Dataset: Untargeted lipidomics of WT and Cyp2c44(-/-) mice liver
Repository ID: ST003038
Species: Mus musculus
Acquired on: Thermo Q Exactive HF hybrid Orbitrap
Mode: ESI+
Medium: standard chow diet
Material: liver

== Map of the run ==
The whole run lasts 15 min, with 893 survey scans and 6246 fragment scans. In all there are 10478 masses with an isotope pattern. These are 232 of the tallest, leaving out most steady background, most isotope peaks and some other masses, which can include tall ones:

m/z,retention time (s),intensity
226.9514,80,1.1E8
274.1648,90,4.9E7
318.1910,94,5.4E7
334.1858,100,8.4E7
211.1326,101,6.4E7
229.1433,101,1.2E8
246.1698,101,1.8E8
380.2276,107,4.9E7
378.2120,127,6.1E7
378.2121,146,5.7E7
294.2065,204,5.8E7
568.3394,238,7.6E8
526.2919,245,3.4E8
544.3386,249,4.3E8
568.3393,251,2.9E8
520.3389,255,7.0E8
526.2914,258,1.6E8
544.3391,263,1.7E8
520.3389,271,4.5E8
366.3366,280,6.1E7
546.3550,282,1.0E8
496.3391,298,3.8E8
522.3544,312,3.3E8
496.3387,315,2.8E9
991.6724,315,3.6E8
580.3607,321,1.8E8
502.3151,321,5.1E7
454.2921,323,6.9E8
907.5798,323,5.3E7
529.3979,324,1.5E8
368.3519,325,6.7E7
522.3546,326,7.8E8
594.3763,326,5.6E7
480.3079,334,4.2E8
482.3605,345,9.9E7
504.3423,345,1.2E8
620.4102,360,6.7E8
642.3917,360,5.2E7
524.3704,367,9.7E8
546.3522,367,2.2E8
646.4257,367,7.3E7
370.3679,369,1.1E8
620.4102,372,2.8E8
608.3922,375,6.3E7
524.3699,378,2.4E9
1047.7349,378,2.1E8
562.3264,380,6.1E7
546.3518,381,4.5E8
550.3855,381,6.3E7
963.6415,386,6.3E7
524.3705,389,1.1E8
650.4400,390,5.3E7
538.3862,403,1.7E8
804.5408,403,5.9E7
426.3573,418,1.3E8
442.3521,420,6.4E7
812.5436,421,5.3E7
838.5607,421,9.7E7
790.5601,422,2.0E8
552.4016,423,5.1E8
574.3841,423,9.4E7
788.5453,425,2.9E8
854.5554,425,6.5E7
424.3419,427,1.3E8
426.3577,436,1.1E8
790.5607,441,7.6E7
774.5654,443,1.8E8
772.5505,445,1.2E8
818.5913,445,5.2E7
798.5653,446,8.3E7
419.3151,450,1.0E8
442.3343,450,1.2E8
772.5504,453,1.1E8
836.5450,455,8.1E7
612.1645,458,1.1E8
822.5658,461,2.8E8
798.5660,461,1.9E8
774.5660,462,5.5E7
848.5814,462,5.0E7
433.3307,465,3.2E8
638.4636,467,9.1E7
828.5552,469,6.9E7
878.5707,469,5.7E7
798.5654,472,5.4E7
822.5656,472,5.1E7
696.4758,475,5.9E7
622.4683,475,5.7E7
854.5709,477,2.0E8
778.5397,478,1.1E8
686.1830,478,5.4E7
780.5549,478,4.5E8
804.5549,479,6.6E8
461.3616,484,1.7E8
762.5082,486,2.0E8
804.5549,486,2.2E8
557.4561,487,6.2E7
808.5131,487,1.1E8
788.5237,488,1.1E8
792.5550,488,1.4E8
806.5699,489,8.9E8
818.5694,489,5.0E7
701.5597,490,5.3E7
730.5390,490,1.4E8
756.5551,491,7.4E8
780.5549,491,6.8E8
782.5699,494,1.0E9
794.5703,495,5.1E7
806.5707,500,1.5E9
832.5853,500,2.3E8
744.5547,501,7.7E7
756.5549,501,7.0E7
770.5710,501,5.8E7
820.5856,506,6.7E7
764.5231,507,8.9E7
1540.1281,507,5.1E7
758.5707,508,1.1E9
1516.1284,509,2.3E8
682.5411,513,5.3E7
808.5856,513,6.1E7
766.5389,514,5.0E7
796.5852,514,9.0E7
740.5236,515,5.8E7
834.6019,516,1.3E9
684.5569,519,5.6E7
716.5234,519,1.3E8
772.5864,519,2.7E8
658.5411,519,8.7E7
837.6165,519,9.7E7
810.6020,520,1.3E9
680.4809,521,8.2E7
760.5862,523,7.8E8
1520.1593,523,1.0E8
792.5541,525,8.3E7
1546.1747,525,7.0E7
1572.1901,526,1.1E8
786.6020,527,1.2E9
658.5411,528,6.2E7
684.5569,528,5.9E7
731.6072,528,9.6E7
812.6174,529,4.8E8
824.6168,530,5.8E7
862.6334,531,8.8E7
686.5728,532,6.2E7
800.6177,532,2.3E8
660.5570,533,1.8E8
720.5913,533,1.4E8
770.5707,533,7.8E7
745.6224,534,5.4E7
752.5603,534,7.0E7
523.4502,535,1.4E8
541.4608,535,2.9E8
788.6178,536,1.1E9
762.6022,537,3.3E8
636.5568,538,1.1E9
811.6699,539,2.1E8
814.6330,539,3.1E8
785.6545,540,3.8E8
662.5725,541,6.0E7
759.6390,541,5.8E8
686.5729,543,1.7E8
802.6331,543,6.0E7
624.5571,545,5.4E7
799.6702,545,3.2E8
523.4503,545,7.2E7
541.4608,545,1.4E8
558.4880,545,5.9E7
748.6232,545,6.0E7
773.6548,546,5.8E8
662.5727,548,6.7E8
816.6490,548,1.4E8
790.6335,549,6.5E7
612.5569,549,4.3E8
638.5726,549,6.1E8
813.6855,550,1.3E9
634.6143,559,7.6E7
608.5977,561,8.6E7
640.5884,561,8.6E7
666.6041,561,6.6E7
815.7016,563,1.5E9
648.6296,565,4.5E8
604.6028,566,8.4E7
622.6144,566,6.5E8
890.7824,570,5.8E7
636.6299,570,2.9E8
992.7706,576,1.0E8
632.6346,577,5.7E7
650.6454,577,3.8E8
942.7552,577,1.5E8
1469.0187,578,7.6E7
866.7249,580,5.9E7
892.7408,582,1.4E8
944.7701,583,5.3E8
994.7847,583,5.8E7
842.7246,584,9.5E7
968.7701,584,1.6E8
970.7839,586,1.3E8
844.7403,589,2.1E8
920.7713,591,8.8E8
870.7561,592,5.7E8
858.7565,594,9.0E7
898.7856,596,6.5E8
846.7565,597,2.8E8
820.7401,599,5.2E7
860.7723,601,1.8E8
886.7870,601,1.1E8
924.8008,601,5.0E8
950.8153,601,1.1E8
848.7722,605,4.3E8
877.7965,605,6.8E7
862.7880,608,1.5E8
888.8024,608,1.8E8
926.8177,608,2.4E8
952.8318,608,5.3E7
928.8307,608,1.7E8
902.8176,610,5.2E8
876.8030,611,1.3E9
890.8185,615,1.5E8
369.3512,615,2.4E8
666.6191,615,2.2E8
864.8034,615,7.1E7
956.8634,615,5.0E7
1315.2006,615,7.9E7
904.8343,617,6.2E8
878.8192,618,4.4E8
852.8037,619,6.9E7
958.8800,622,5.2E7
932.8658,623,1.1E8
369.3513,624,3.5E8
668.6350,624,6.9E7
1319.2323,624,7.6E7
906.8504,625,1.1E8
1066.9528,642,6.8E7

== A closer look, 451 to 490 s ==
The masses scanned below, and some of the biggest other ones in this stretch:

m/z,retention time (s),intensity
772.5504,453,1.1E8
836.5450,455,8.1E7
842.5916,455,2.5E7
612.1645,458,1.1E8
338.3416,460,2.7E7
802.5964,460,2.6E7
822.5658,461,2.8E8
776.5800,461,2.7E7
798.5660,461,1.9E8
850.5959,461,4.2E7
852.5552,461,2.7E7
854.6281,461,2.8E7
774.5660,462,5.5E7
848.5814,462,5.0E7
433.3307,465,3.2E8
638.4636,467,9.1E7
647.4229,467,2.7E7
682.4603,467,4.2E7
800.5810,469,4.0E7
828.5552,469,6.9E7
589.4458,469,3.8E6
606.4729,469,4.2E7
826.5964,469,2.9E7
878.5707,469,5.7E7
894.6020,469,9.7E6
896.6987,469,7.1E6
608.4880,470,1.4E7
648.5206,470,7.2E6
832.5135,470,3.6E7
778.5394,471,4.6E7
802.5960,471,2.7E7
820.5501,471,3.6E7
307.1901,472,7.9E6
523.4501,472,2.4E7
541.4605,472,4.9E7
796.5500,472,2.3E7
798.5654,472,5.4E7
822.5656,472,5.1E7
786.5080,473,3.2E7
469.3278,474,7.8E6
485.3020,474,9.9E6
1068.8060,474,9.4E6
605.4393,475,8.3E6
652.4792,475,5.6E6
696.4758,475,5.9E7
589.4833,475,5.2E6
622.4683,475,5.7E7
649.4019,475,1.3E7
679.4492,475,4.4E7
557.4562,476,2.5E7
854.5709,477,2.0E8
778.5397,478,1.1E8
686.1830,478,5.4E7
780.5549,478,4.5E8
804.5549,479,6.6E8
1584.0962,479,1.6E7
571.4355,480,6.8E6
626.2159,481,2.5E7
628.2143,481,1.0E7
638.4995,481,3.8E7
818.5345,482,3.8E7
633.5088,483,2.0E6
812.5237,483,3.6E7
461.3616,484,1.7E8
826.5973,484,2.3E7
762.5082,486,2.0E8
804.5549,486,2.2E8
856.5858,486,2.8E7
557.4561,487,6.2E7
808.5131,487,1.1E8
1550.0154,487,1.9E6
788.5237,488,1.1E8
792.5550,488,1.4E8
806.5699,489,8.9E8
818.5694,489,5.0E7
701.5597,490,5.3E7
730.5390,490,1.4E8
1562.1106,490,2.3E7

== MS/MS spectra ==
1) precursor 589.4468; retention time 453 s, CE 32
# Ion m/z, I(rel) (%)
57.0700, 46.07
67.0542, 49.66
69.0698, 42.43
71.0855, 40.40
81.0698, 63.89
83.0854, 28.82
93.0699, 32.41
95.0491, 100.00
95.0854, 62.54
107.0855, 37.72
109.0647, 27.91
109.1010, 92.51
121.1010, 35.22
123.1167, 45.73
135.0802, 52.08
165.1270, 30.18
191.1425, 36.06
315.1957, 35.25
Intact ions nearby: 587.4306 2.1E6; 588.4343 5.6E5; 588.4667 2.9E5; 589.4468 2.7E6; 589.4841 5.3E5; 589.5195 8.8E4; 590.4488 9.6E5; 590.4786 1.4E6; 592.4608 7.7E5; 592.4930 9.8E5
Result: Composition C36H61O6+; not identified further.
Annotated peaks: 315.1957 = C20H27O3+; 191.1425 = C13H19O+; 165.1270 = C11H17O+; 135.0802 = C9H11O+; 109.1010 = C8H13+; 109.0647 = C7H9O+; 107.0855 = C8H11+; 95.0854 = C7H11+; 95.0491 = C6H7O+; 93.0699 = C7H9+; 83.0854 = C6H11+; 81.0698 = C6H9+; 71.0855 = C5H11+; 69.0698 = C5H9+; 67.0542 = C5H7+; 57.0700 = C4H9+

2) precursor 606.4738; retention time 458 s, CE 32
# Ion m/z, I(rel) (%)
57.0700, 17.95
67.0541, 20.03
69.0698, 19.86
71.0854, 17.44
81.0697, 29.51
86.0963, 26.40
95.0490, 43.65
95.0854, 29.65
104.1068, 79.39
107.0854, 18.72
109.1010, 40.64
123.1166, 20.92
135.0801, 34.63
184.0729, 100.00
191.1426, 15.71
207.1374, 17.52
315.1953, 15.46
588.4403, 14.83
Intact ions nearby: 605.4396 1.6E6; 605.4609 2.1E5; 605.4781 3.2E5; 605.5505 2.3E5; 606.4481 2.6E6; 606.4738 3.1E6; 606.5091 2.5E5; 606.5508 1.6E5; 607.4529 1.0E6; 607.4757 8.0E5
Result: By mass alone: 109.1010 C8H13+, 107.0854 C8H11+, 104.1068 C5H14NO+, 95.0854 C7H11+, 86.0963 C5H12N+, 81.0697 C6H9+, 71.0854 C5H11+, 69.0698 C5H9+, 67.0541 C5H7+, 57.0700 C4H9+. Commonly read as 104.1068 (choline), though other structures fit. Formula: undetermined. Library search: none.

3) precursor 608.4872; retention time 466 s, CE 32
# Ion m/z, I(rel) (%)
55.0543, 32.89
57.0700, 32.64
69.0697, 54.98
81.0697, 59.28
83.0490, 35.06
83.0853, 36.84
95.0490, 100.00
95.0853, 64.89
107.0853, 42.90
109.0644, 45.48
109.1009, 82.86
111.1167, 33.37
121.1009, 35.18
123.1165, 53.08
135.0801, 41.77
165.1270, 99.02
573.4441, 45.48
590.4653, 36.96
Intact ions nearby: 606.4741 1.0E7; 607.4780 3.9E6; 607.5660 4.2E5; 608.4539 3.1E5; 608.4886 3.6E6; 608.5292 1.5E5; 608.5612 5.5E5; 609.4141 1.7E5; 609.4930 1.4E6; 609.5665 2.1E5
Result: Ion formula probably C36H66NO6+.
Annotated peaks: 165.1270 = C11H17O+; 135.0801 = C9H11O+; 111.1167 = C8H15+; 109.1009 = C8H13+; 109.0644 = C7H9O+; 107.0853 = C8H11+; 95.0853 = C7H11+; 95.0490 = C6H7O+; 83.0853 = C6H11+; 83.0490 = C5H7O+; 81.0697 = C6H9+; 69.0697 = C5H9+; 57.0700 = C4H9+; 55.0543 = C4H7+

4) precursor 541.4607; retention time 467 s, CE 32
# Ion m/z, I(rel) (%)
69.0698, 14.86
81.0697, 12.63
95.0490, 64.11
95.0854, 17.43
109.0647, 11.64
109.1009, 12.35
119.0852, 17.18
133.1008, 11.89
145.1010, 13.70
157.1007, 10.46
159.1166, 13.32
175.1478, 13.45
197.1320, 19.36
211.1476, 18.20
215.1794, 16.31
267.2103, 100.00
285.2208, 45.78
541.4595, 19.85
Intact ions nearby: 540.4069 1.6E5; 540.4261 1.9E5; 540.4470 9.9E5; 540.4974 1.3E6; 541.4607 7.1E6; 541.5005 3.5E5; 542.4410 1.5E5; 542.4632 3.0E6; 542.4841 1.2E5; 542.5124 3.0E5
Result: Composition C36H61O3+; not identified further.
Annotated peaks: 541.4595 = C36H61O3+ precursor; 285.2208 = C20H29O+; 267.2103 = C20H27+; 215.1794 = C16H23+; 211.1476 = C16H19+; 197.1320 = C15H17+; 175.1478 = C13H19+; 159.1166 = C12H15+; 157.1007 = C12H13+; 145.1010 = C11H13+; 133.1008 = C10H13+; 119.0852 = C9H11+; 109.1009 = C8H13+; 109.0647 = C7H9O+; 95.0854 = C7H11+; 95.0490 = C6H7O+; 81.0697 = C6H9+; 69.0698 = C5H9+
Ranked candidates for C36H60O3 [M+H]+: CCCCCCCCCCCCCCCC(=O)OCC=C(C)C=CC=C(C)C=CC12OC1(C)CCCC2(C)C, p=0.16; not listed, p=0.84

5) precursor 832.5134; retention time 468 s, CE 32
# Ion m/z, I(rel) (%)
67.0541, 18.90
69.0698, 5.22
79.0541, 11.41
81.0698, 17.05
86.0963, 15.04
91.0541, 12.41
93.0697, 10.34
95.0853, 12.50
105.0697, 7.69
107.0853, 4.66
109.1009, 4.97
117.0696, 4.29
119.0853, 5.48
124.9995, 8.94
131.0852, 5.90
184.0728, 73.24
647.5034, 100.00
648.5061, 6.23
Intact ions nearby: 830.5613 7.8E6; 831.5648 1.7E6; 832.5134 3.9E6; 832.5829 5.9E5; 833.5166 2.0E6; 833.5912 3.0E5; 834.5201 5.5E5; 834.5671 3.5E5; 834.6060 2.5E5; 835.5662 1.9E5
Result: phosphatidylserine; PS 40:8; C46H74NO10P; [M+H]+.
Annotated peaks: 131.0852 = C10H11+; 119.0853 = C9H11+; 117.0696 = C9H9+; 109.1009 = C8H13+; 107.0853 = C8H11+; 105.0697 = C8H9+; 95.0853 = C7H11+; 93.0697 = C7H9+; 91.0541 = C7H7+; 81.0698 = C6H9+; 79.0541 = C6H7+; 69.0698 = C5H9+; 67.0541 = C5H7+

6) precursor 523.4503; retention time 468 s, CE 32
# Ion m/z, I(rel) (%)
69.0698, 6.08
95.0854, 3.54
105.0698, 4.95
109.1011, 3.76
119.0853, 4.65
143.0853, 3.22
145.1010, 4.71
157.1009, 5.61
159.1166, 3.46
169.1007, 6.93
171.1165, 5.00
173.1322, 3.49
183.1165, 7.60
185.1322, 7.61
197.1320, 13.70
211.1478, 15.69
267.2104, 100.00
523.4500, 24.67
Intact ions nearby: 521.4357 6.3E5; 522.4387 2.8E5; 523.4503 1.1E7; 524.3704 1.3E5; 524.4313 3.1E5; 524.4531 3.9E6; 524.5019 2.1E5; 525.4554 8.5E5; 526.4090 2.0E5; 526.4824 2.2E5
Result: Composition C36H59O2+; not identified further.
Annotated peaks: 523.4500 = C36H59O2+ precursor; 267.2104 = C20H27+; 211.1478 = C16H19+; 197.1320 = C15H17+; 185.1322 = C14H17+; 183.1165 = C14H15+; 171.1165 = C13H15+; 169.1007 = C13H13+; 157.1009 = C12H13+; 145.1010 = C11H13+; 119.0853 = C9H11+; 105.0698 = C8H9+; 69.0698 = C5H9+
Ranked candidates: CCCCCCCCCCCCCCCC(=O)OCC=C(C)C=CC=C(C)C#CC1=C(C)CCCC1(C)C as [M+H]+ (in silico), p=0.07; CCCCCCCCCCCCCCCC(=O)OCC=C(C)C(O)C#CC(C)=CCC1=C(C)CCCC1(C)C as [M+H-H2O]+, p=0.03; not listed, p=0.90

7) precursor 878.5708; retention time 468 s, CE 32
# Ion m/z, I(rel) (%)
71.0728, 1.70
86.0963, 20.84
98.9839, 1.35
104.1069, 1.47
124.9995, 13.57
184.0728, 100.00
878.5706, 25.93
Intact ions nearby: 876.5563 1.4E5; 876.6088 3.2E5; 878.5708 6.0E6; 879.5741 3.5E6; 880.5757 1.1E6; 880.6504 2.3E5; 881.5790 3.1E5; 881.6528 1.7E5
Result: phosphatidylcholine; PC 44:12; C52H80NO8P; [M+H]+. Sum composition; the individual chains are not resolved.
Annotated peaks: 878.5706 = C52H81NO8P+ precursor; 184.0728 = C5H15NO4P+; 124.9995 = C2H6O4P+; 86.0963 = C5H12N+

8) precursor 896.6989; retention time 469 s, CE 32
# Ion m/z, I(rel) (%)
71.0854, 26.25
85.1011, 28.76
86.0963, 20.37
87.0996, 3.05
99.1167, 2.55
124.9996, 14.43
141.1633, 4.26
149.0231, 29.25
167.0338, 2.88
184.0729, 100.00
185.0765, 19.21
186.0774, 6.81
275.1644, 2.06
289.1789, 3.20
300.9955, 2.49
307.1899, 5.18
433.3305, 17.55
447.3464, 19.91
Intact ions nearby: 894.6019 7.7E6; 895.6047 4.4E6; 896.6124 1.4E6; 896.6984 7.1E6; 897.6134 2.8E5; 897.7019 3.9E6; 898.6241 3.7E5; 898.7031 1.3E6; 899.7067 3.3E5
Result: By mass alone: 86.0963 C5H12N+, 85.1011 C6H13+, 71.0854 C5H11+. Formula: undetermined. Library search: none.

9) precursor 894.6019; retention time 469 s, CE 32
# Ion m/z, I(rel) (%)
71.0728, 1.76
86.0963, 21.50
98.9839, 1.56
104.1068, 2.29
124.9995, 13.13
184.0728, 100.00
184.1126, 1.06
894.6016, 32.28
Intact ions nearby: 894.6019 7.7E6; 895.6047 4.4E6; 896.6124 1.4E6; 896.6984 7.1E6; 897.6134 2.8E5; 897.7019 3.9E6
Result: The ion is best explained as C53H85NO8P+.
Annotated peaks: 894.6016 = C53H85NO8P+ precursor; 184.0728 = C5H15NO4P+; 124.9995 = C2H6O4P+; 86.0963 = C5H12N+

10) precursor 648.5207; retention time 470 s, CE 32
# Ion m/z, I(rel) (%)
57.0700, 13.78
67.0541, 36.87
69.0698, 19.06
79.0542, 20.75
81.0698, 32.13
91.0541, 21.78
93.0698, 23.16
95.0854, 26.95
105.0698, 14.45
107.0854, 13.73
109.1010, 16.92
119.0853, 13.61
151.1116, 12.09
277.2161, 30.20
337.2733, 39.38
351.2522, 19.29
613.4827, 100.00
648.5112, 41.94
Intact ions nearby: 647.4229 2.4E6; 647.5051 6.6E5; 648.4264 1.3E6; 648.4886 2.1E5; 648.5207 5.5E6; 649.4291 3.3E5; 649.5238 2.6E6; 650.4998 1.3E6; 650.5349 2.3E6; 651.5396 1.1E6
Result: Ion formula probably C39H70NO6+.
Annotated peaks: 648.5112 = C39H70NO6+ precursor; 613.4827 = C39H65O5+ (H2O + NH3 lost); 351.2522 = C21H35O4+; 337.2733 = C21H37O3+; 277.2161 = C18H29O2+; 151.1116 = C10H15O+; 119.0853 = C9H11+; 109.1010 = C8H13+; 107.0854 = C8H11+; 105.0698 = C8H9+; 95.0854 = C7H11+; 93.0698 = C7H9+; 91.0541 = C7H7+; 81.0698 = C6H9+; 79.0542 = C6H7+; 69.0698 = C5H9+; 67.0541 = C5H7+; 57.0700 = C4H9+

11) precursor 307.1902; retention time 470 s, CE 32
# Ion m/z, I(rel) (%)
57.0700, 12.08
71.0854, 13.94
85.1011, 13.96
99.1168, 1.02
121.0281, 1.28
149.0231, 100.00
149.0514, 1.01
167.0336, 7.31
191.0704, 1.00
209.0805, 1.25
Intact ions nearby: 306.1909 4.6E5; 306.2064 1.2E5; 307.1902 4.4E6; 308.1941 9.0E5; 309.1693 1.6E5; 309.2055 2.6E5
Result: Likely formula C18H26O4 ([M+H]+, ion C18H27O4+). Class: Benzene and substituted derivatives.
Annotated peaks: 167.0336 = C8H7O4+; 149.0231 = C8H5O3+; 85.1011 = C6H13+; 71.0854 = C5H11+; 57.0700 = C4H9+
Ranked candidates for C18H26O4 [M+H]+: Monoisodecyl phthalate, CC(C)CCCCCCCOC(=O)c1ccccc1C(=O)O, p=0.11; not listed, p=0.89

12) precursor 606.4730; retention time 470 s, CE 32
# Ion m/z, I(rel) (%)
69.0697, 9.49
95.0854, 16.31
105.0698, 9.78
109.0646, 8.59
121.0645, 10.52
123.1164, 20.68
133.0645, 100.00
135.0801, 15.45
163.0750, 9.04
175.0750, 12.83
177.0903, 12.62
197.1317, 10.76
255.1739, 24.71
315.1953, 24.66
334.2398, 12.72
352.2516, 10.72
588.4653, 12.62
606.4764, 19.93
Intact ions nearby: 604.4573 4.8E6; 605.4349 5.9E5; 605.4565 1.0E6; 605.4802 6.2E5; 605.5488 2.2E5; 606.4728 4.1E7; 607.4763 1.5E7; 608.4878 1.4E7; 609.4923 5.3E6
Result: Likely formula C36H60O6 ([M+NH4]+, ion C36H64NO6+).
Annotated peaks: 606.4764 = C36H64NO6+ precursor; 588.4653 = C36H62NO5+ (H2O lost); 315.1953 = C20H27O3+; 255.1739 = C18H23O+; 197.1317 = C15H17+; 177.0903 = C11H13O2+; 175.0750 = C11H11O2+; 163.0750 = C10H11O2+; 135.0801 = C9H11O+; 133.0645 = C9H9O+; 121.0645 = C8H9O+; 109.0646 = C7H9O+; 105.0698 = C8H9+; 95.0854 = C7H11+; 69.0697 = C5H9+

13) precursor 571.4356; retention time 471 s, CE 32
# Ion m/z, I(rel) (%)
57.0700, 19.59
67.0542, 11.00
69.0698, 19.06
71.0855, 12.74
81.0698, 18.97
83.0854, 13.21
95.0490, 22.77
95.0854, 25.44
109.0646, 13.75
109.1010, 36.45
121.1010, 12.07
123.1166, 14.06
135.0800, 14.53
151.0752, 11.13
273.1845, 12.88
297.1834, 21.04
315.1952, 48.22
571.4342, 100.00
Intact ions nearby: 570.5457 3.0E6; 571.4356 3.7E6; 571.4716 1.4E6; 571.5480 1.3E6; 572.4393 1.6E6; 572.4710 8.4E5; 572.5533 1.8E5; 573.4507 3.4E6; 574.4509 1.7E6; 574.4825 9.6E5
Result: Ion formula probably C36H59O5+.
Annotated peaks: 571.4342 = C36H59O5+ precursor; 315.1952 = C20H27O3+; 297.1834 = C20H25O2+; 273.1845 = C18H25O2+; 151.0752 = C9H11O2+; 135.0800 = C9H11O+; 109.1010 = C8H13+; 109.0646 = C7H9O+; 95.0854 = C7H11+; 95.0490 = C6H7O+; 83.0854 = C6H11+; 81.0698 = C6H9+; 71.0855 = C5H11+; 69.0698 = C5H9+; 67.0542 = C5H7+; 57.0700 = C4H9+

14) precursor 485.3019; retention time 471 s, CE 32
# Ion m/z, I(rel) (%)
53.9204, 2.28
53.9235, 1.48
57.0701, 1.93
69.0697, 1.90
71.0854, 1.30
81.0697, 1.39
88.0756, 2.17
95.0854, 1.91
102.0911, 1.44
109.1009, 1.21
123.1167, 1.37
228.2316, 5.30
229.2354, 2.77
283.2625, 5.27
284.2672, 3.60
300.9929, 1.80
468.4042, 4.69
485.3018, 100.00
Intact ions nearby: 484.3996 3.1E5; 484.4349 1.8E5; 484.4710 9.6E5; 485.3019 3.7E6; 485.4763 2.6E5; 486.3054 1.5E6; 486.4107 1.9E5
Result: By mass alone: 109.1009 C8H13+, 95.0854 C7H11+, 88.0756 C4H10NO+, 81.0697 C6H9+, 71.0854 C5H11+, 69.0697 C5H9+, 57.0701 C4H9+. Formula: undetermined. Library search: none.

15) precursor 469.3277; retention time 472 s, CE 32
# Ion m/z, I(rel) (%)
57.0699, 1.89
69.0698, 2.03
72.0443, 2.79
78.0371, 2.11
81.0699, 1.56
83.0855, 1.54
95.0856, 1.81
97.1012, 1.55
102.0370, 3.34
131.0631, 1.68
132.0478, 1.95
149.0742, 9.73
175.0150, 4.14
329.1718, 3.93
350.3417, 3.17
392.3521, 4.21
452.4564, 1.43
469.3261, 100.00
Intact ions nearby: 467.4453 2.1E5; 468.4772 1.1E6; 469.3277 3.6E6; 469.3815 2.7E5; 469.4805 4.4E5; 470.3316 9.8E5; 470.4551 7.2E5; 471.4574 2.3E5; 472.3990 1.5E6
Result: Composition C28H46NaO4+; not identified further. This ion alone may not settle the call.

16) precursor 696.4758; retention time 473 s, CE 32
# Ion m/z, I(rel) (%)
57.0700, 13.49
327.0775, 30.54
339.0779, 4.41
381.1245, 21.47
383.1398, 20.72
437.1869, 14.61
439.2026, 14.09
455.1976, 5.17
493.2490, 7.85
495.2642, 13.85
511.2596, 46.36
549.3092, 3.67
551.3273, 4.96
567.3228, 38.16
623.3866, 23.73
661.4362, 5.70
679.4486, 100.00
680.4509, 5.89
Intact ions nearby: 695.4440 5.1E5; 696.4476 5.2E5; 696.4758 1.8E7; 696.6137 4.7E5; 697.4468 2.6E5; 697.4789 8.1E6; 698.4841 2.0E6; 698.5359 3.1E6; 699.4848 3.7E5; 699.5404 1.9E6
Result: Ion formula probably C42H67NO5P+.
Annotated peaks: 679.4486 = C42H64O5P+ (NH3 lost); 661.4362 = C42H62O4P+ (H2O + NH3 lost); 623.3866 = C38H56O5P+ (C4H11N lost); 567.3228 = C34H48O5P+; 551.3273 = C34H48O4P+; 511.2596 = C30H40O5P+; 495.2642 = C30H40O4P+; 455.1976 = C26H32O5P+; 439.2026 = C26H32O4P+; 383.1398 = C22H24O4P+; 327.0775 = C18H16O4P+; 57.0700 = C4H9+

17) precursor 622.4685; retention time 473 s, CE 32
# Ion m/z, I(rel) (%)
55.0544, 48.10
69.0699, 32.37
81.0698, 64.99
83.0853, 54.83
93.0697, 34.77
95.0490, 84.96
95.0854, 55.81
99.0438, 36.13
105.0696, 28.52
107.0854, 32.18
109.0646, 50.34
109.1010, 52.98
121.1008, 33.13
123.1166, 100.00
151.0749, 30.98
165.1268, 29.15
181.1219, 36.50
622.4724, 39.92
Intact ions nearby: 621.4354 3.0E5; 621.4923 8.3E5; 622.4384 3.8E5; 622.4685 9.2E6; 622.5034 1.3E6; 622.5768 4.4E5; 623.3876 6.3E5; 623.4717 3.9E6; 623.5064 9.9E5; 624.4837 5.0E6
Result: Ion formula probably C36H64NO7+.
Annotated peaks: 622.4724 = C36H64NO7+ precursor; 181.1219 = C11H17O2+; 165.1268 = C11H17O+; 151.0749 = C9H11O2+; 109.1010 = C8H13+; 109.0646 = C7H9O+; 107.0854 = C8H11+; 105.0696 = C8H9+; 99.0438 = C5H7O2+; 95.0854 = C7H11+; 95.0490 = C6H7O+; 93.0697 = C7H9+; 83.0853 = C6H11+; 81.0698 = C6H9+; 69.0699 = C5H9+; 55.0544 = C4H7+

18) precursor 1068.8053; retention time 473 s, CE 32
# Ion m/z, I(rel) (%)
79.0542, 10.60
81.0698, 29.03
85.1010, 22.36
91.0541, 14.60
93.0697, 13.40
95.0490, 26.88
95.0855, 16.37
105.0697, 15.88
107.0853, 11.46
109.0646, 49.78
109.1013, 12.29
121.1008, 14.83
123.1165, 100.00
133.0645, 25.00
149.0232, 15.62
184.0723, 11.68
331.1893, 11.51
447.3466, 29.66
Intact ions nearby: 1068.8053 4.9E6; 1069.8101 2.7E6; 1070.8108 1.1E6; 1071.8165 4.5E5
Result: By mass alone: 109.1013 C8H13+, 107.0853 C8H11+, 105.0697 C8H9+, 95.0855 C7H11+, 93.0697 C7H9+, 91.0541 C7H7+, 85.1010 C6H13+, 81.0698 C6H9+, 79.0542 C6H7+. Formula: undetermined. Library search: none.

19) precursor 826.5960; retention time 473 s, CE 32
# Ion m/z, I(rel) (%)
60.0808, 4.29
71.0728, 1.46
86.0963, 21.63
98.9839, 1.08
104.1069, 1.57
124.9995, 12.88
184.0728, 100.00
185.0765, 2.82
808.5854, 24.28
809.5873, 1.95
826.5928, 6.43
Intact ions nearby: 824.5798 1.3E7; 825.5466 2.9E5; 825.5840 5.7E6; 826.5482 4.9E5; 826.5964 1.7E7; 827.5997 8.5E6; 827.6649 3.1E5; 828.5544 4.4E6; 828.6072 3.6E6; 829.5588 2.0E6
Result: Likely formula C46H84NO9P ([M+H]+, ion C46H85NO9P+). Class: Glycerophospholipids.
Annotated peaks: 826.5928 = C46H85NO9P+ precursor; 808.5854 = C46H83NO8P+ (H2O lost); 184.0728 = C5H15NO4P+; 124.9995 = C2H6O4P+; 86.0963 = C5H12N+; 60.0808 = C3H10N+

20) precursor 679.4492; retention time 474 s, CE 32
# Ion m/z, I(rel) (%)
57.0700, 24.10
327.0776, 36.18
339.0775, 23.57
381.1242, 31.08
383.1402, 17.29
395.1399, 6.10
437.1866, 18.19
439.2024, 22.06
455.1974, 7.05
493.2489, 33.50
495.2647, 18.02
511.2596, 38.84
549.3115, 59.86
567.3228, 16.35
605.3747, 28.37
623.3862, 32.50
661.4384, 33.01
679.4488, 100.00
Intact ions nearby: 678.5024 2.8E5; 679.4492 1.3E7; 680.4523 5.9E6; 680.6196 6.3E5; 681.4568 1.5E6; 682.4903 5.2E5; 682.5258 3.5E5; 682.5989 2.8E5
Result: Appears at about the same time as scan 16, which has this ion among its fragments, so it may be a piece broken off in the ion source. Going by this scan only: Likely formula C42H63O5P ([M+H]+, ion C42H64O5P+). Class: Organic phosphoric acids and derivatives.
Annotated peaks: 679.4488 = C42H64O5P+ precursor; 661.4384 = C42H62O4P+ (H2O lost); 623.3862 = C38H56O5P+ (C4H8 lost); 605.3747 = C38H54O4P+ (C4H10O lost); 567.3228 = C34H48O5P+; 549.3115 = C34H46O4P+; 511.2596 = C30H40O5P+; 495.2647 = C30H40O4P+; 493.2489 = C30H38O4P+; 455.1974 = C26H32O5P+; 439.2024 = C26H32O4P+; 437.1866 = C26H30O4P+; 395.1399 = C23H24O4P+; 383.1402 = C22H24O4P+; 381.1242 = C22H22O4P+; 57.0700 = C4H9+
Ranked candidates for C42H63O5P [M+H]+: CC(C)(C)c1ccc(OP(=O)(Oc2ccc(C(C)(C)C)cc2C(C)(C)C)Oc2ccc(C(C)(C)CO)cc2C(C)(C)C)c(C(C)(C)C)c1 (in silico), p=0.08; CC(C)(C)c1ccc(OP(=O)(Oc2ccc(C(C)(C)C)cc2C(C)(C)C)Oc2ccc(C(C)(C)C)cc2C(C)(C)CO)c(C(C)(C)C)c1 (in silico), p=0.04; not listed, p=0.88

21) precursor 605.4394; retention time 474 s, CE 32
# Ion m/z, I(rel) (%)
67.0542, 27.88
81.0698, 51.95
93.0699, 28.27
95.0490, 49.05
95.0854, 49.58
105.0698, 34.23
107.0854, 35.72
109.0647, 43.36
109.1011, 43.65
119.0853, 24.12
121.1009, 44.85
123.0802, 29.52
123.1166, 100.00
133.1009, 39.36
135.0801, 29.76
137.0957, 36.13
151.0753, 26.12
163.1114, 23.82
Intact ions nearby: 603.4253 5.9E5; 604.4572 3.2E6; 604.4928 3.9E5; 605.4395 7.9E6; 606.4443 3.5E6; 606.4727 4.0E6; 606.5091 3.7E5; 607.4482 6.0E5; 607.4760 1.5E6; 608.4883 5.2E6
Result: Ion formula probably C36H61O7+. This ion alone may not settle the call.
Annotated peaks: 163.1114 = C11H15O+; 151.0753 = C9H11O2+; 137.0957 = C9H13O+; 135.0801 = C9H11O+; 133.1009 = C10H13+; 119.0853 = C9H11+; 109.1011 = C8H13+; 109.0647 = C7H9O+; 107.0854 = C8H11+; 105.0698 = C8H9+; 95.0854 = C7H11+; 95.0490 = C6H7O+; 93.0699 = C7H9+; 81.0698 = C6H9+; 67.0542 = C5H7+

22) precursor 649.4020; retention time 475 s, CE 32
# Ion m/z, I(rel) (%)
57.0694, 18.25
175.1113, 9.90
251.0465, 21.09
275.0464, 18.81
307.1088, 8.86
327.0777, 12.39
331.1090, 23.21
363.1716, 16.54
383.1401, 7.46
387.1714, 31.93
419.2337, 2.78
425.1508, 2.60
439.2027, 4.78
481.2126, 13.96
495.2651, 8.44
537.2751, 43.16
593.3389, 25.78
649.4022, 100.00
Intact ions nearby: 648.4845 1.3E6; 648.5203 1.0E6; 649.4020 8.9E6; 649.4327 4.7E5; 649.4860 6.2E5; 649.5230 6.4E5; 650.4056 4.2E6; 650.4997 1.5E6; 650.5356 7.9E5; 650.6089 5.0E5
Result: Elutes with scan 21, and the two masses fit one molecule, C36H60O7, as [M+H]+ there and [M+2Na-H]+ here. From this scan alone: Ion formula probably C40H58O5P+. This ion alone may not settle the call.
Annotated peaks: 649.4022 = C40H58O5P+ precursor; 593.3389 = C36H50O5P+ (C4H8 lost); 537.2751 = C32H42O5P+; 495.2651 = C30H40O4P+; 481.2126 = C28H34O5P+; 439.2027 = C26H32O4P+; 425.1508 = C24H26O5P+; 419.2337 = C24H36O4P+; 387.1714 = C22H28O4P+; 383.1401 = C22H24O4P+; 363.1716 = C20H28O4P+; 307.1088 = C16H20O4P+; 275.0464 = C14H12O4P+; 251.0465 = C12H12O4P+; 175.1113 = C12H15O+; 57.0694 = C4H9+

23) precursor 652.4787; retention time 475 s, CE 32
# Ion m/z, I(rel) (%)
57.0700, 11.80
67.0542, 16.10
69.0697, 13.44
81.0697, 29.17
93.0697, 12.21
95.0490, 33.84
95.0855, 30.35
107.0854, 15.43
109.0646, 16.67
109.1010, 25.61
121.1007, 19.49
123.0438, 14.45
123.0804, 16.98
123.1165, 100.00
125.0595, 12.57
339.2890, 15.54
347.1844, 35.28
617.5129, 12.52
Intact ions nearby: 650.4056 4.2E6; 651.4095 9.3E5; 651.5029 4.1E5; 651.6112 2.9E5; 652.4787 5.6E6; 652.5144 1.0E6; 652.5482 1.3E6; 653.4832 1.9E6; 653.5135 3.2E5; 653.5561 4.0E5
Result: Ion formula probably C37H66NO8+.
Annotated peaks: 347.1844 = C20H27O5+; 339.2890 = C21H39O3+; 125.0595 = C7H9O2+; 123.0438 = C7H7O2+; 109.1010 = C8H13+; 109.0646 = C7H9O+; 107.0854 = C8H11+; 95.0855 = C7H11+; 95.0490 = C6H7O+; 93.0697 = C7H9+; 81.0697 = C6H9+; 69.0697 = C5H9+; 67.0542 = C5H7+; 57.0700 = C4H9+

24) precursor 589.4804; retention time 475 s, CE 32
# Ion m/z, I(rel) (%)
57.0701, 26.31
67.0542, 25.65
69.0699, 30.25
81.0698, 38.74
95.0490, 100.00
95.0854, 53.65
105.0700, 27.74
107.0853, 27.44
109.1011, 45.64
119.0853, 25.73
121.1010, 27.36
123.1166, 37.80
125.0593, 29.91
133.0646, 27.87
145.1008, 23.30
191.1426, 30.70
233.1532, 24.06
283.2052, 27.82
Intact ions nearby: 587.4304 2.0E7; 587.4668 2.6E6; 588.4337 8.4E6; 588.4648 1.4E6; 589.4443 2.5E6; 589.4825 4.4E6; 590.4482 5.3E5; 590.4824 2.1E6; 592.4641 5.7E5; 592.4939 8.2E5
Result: By mass alone: 145.1008 C11H13+, 119.0853 C9H11+, 109.1011 C8H13+, 107.0853 C8H11+, 105.0700 C8H9+, 95.0854 C7H11+, 81.0698 C6H9+, 69.0699 C5H9+, 67.0542 C5H7+, 57.0701 C4H9+. Candidate ion formulas, none certain: C37H65O5+, score 0.44. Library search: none.

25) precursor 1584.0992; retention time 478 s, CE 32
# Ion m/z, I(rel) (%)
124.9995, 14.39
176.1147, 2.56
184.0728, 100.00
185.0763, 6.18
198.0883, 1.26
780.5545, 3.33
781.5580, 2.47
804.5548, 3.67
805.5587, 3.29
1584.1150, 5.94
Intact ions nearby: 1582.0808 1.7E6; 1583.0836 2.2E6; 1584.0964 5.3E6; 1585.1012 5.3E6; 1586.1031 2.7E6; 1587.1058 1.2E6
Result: Ion formula probably C90H157N2O16P2+.
Annotated peaks: 1584.1150 = C90H157N2O16P2+ precursor; 184.0728 = C5H15NO4P+; 124.9995 = C2H6O4P+

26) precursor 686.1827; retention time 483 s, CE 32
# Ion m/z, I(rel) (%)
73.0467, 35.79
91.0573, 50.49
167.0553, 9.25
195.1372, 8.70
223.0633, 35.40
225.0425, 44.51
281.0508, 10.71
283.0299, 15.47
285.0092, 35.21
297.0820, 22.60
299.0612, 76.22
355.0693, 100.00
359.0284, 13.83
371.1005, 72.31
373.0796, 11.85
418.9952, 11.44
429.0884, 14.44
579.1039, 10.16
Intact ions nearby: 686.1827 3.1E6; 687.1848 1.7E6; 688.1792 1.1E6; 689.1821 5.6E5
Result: Formula: undetermined. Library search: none.

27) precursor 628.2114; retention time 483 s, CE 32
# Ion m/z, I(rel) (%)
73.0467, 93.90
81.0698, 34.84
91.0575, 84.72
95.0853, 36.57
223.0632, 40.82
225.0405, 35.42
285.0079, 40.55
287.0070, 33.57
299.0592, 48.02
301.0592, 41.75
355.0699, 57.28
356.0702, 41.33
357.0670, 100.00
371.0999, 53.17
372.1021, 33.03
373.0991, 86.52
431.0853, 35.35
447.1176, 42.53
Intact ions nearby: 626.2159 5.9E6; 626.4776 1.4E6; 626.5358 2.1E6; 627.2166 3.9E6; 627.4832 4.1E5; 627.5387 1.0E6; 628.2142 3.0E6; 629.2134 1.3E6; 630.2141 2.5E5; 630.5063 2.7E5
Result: By mass alone: 95.0853 C7H11+, 81.0698 C6H9+. Formula: undetermined. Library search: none.

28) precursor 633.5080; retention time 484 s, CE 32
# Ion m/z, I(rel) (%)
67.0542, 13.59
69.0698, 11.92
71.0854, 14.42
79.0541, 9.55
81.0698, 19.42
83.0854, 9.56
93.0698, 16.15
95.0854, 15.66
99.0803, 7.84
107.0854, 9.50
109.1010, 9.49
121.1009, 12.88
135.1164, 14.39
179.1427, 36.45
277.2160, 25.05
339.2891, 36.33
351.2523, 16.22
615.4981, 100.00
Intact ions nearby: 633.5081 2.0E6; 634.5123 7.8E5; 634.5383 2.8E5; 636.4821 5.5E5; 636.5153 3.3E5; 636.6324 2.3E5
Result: Ion formula probably C39H69O6+.
Annotated peaks: 615.4981 = C39H67O5+ (H2O lost); 351.2523 = C21H35O4+; 339.2891 = C21H39O3+; 277.2160 = C18H29O2+; 179.1427 = C12H19O+; 135.1164 = C10H15+; 109.1010 = C8H13+; 107.0854 = C8H11+; 99.0803 = C6H11O+; 95.0854 = C7H11+; 93.0698 = C7H9+; 83.0854 = C6H11+; 81.0698 = C6H9+; 79.0541 = C6H7+; 71.0854 = C5H11+; 69.0698 = C5H9+; 67.0542 = C5H7+

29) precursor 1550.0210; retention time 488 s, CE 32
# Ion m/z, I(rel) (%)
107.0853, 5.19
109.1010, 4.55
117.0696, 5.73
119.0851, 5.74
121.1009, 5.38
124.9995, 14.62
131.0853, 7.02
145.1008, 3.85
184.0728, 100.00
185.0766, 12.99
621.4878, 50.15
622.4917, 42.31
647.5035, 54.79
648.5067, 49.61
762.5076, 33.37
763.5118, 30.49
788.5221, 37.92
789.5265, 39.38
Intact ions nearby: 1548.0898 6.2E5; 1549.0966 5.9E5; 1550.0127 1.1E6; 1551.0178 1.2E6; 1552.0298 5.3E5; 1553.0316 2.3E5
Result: Ion formula probably C86H148N2NaO16P2+. This ion alone may not settle the call. Some main peaks are unassigned, so the spectrum may be mixed.

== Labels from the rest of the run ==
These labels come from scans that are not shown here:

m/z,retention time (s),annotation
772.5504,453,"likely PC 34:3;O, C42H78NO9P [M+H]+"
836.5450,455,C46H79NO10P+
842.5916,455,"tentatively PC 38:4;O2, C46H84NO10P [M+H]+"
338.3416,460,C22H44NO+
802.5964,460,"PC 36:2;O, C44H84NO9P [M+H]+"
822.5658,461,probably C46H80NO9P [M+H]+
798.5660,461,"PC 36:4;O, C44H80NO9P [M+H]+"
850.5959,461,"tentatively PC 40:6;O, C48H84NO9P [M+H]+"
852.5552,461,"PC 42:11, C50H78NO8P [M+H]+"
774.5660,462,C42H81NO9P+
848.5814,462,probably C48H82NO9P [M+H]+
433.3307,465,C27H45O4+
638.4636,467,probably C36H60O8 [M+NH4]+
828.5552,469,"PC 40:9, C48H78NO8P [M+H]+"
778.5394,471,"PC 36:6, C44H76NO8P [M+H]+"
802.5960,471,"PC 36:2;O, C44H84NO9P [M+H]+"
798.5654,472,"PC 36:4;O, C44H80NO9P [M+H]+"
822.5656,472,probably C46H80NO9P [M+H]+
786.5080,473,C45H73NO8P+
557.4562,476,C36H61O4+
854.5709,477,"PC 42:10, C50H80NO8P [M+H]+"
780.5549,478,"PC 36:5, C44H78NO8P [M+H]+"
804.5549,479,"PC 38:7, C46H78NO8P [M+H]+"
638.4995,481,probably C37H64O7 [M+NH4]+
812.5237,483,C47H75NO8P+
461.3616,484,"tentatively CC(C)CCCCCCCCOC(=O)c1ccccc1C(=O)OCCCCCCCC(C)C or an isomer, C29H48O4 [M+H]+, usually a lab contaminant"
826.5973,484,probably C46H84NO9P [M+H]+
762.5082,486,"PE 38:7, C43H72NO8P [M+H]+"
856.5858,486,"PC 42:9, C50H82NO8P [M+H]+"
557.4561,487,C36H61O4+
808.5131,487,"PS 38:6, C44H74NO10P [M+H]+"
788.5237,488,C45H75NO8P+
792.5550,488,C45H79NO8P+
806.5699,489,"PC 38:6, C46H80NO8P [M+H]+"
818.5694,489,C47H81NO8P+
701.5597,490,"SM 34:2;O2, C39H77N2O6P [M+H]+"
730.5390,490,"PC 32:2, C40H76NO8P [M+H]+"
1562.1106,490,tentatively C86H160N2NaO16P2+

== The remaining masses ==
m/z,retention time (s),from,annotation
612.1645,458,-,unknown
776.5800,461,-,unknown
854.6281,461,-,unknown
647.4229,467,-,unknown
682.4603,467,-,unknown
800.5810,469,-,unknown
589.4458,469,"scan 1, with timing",probably [M+H]+ of the molecule that gives 606.4729 (C36H60O6)
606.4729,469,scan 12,probably C36H60O6 [M+NH4]+
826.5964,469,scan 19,probably C46H84NO9P [M+H]+
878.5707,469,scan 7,"PC 44:12, C52H80NO8P [M+H]+"
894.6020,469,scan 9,C53H85NO8P+
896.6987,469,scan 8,unknown
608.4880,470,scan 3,tentatively C36H66NO6+
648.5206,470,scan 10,tentatively C39H70NO6+
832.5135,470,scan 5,"PS 40:8, C46H74NO10P [M+H]+"
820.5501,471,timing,probably [M+Na]+ of the molecule that gives 798.5654 (PC 36:4;O)
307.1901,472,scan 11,probably C18H26O4 [M+H]+
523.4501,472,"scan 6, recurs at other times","C36H59O2+ (perhaps background, or a peak's tail)"
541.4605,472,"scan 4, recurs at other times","C36H61O3+ (perhaps background, or a peak's tail)"
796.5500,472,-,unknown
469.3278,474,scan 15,probably C28H46NaO4+
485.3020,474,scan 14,unknown
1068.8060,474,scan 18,unknown
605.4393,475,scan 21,"tentatively C36H61O7+, which with 622.4683 fits [M+H]+ of C36H60O7"
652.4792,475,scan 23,tentatively C37H66NO8+
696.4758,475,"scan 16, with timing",probably [M+NH4]+ of the molecule that gives 679.4492 (C42H63O5P)
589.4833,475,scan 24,unknown
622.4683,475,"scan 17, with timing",probably [M+NH4]+ of the molecule that gives 605.4393 (tentatively C36H60O7)
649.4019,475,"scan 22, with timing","tentatively C40H58O5P+, though it may just be [M+2Na-H]+ of the molecule that gives 605.4393 (tentatively C36H60O7)"
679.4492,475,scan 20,probably C42H63O5P [M+H]+
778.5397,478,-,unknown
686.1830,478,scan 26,unknown
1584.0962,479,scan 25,tentatively C90H157N2O16P2+
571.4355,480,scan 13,tentatively C36H59O5+
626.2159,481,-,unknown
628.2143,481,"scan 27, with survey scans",probably an isotope peak of 626.2159
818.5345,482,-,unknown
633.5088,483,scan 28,tentatively C39H69O6+
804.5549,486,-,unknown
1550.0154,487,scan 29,tentatively C86H148N2NaO16P2+ (the spectrum may be mixed)

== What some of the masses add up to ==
- At 469 s, 2 masses probably come from one molecule, C36H60O6: 606.4729 [M+NH4]+ and 589.4458 [M+H]+.
- At 472 s, 2 masses probably come from one molecule, PC 36:4;O (C44H80NO9P): 798.5654 [M+H]+ and 820.5501 [M+Na]+.
- At 475 s, 2 masses probably come from one molecule, C36H60O7: 605.4393 [M+H]+ and 622.4683 [M+NH4]+.
- At 475 s, 2 masses probably come from one molecule, C42H63O5P: 679.4492 [M+H]+ and 696.4758 [M+NH4]+.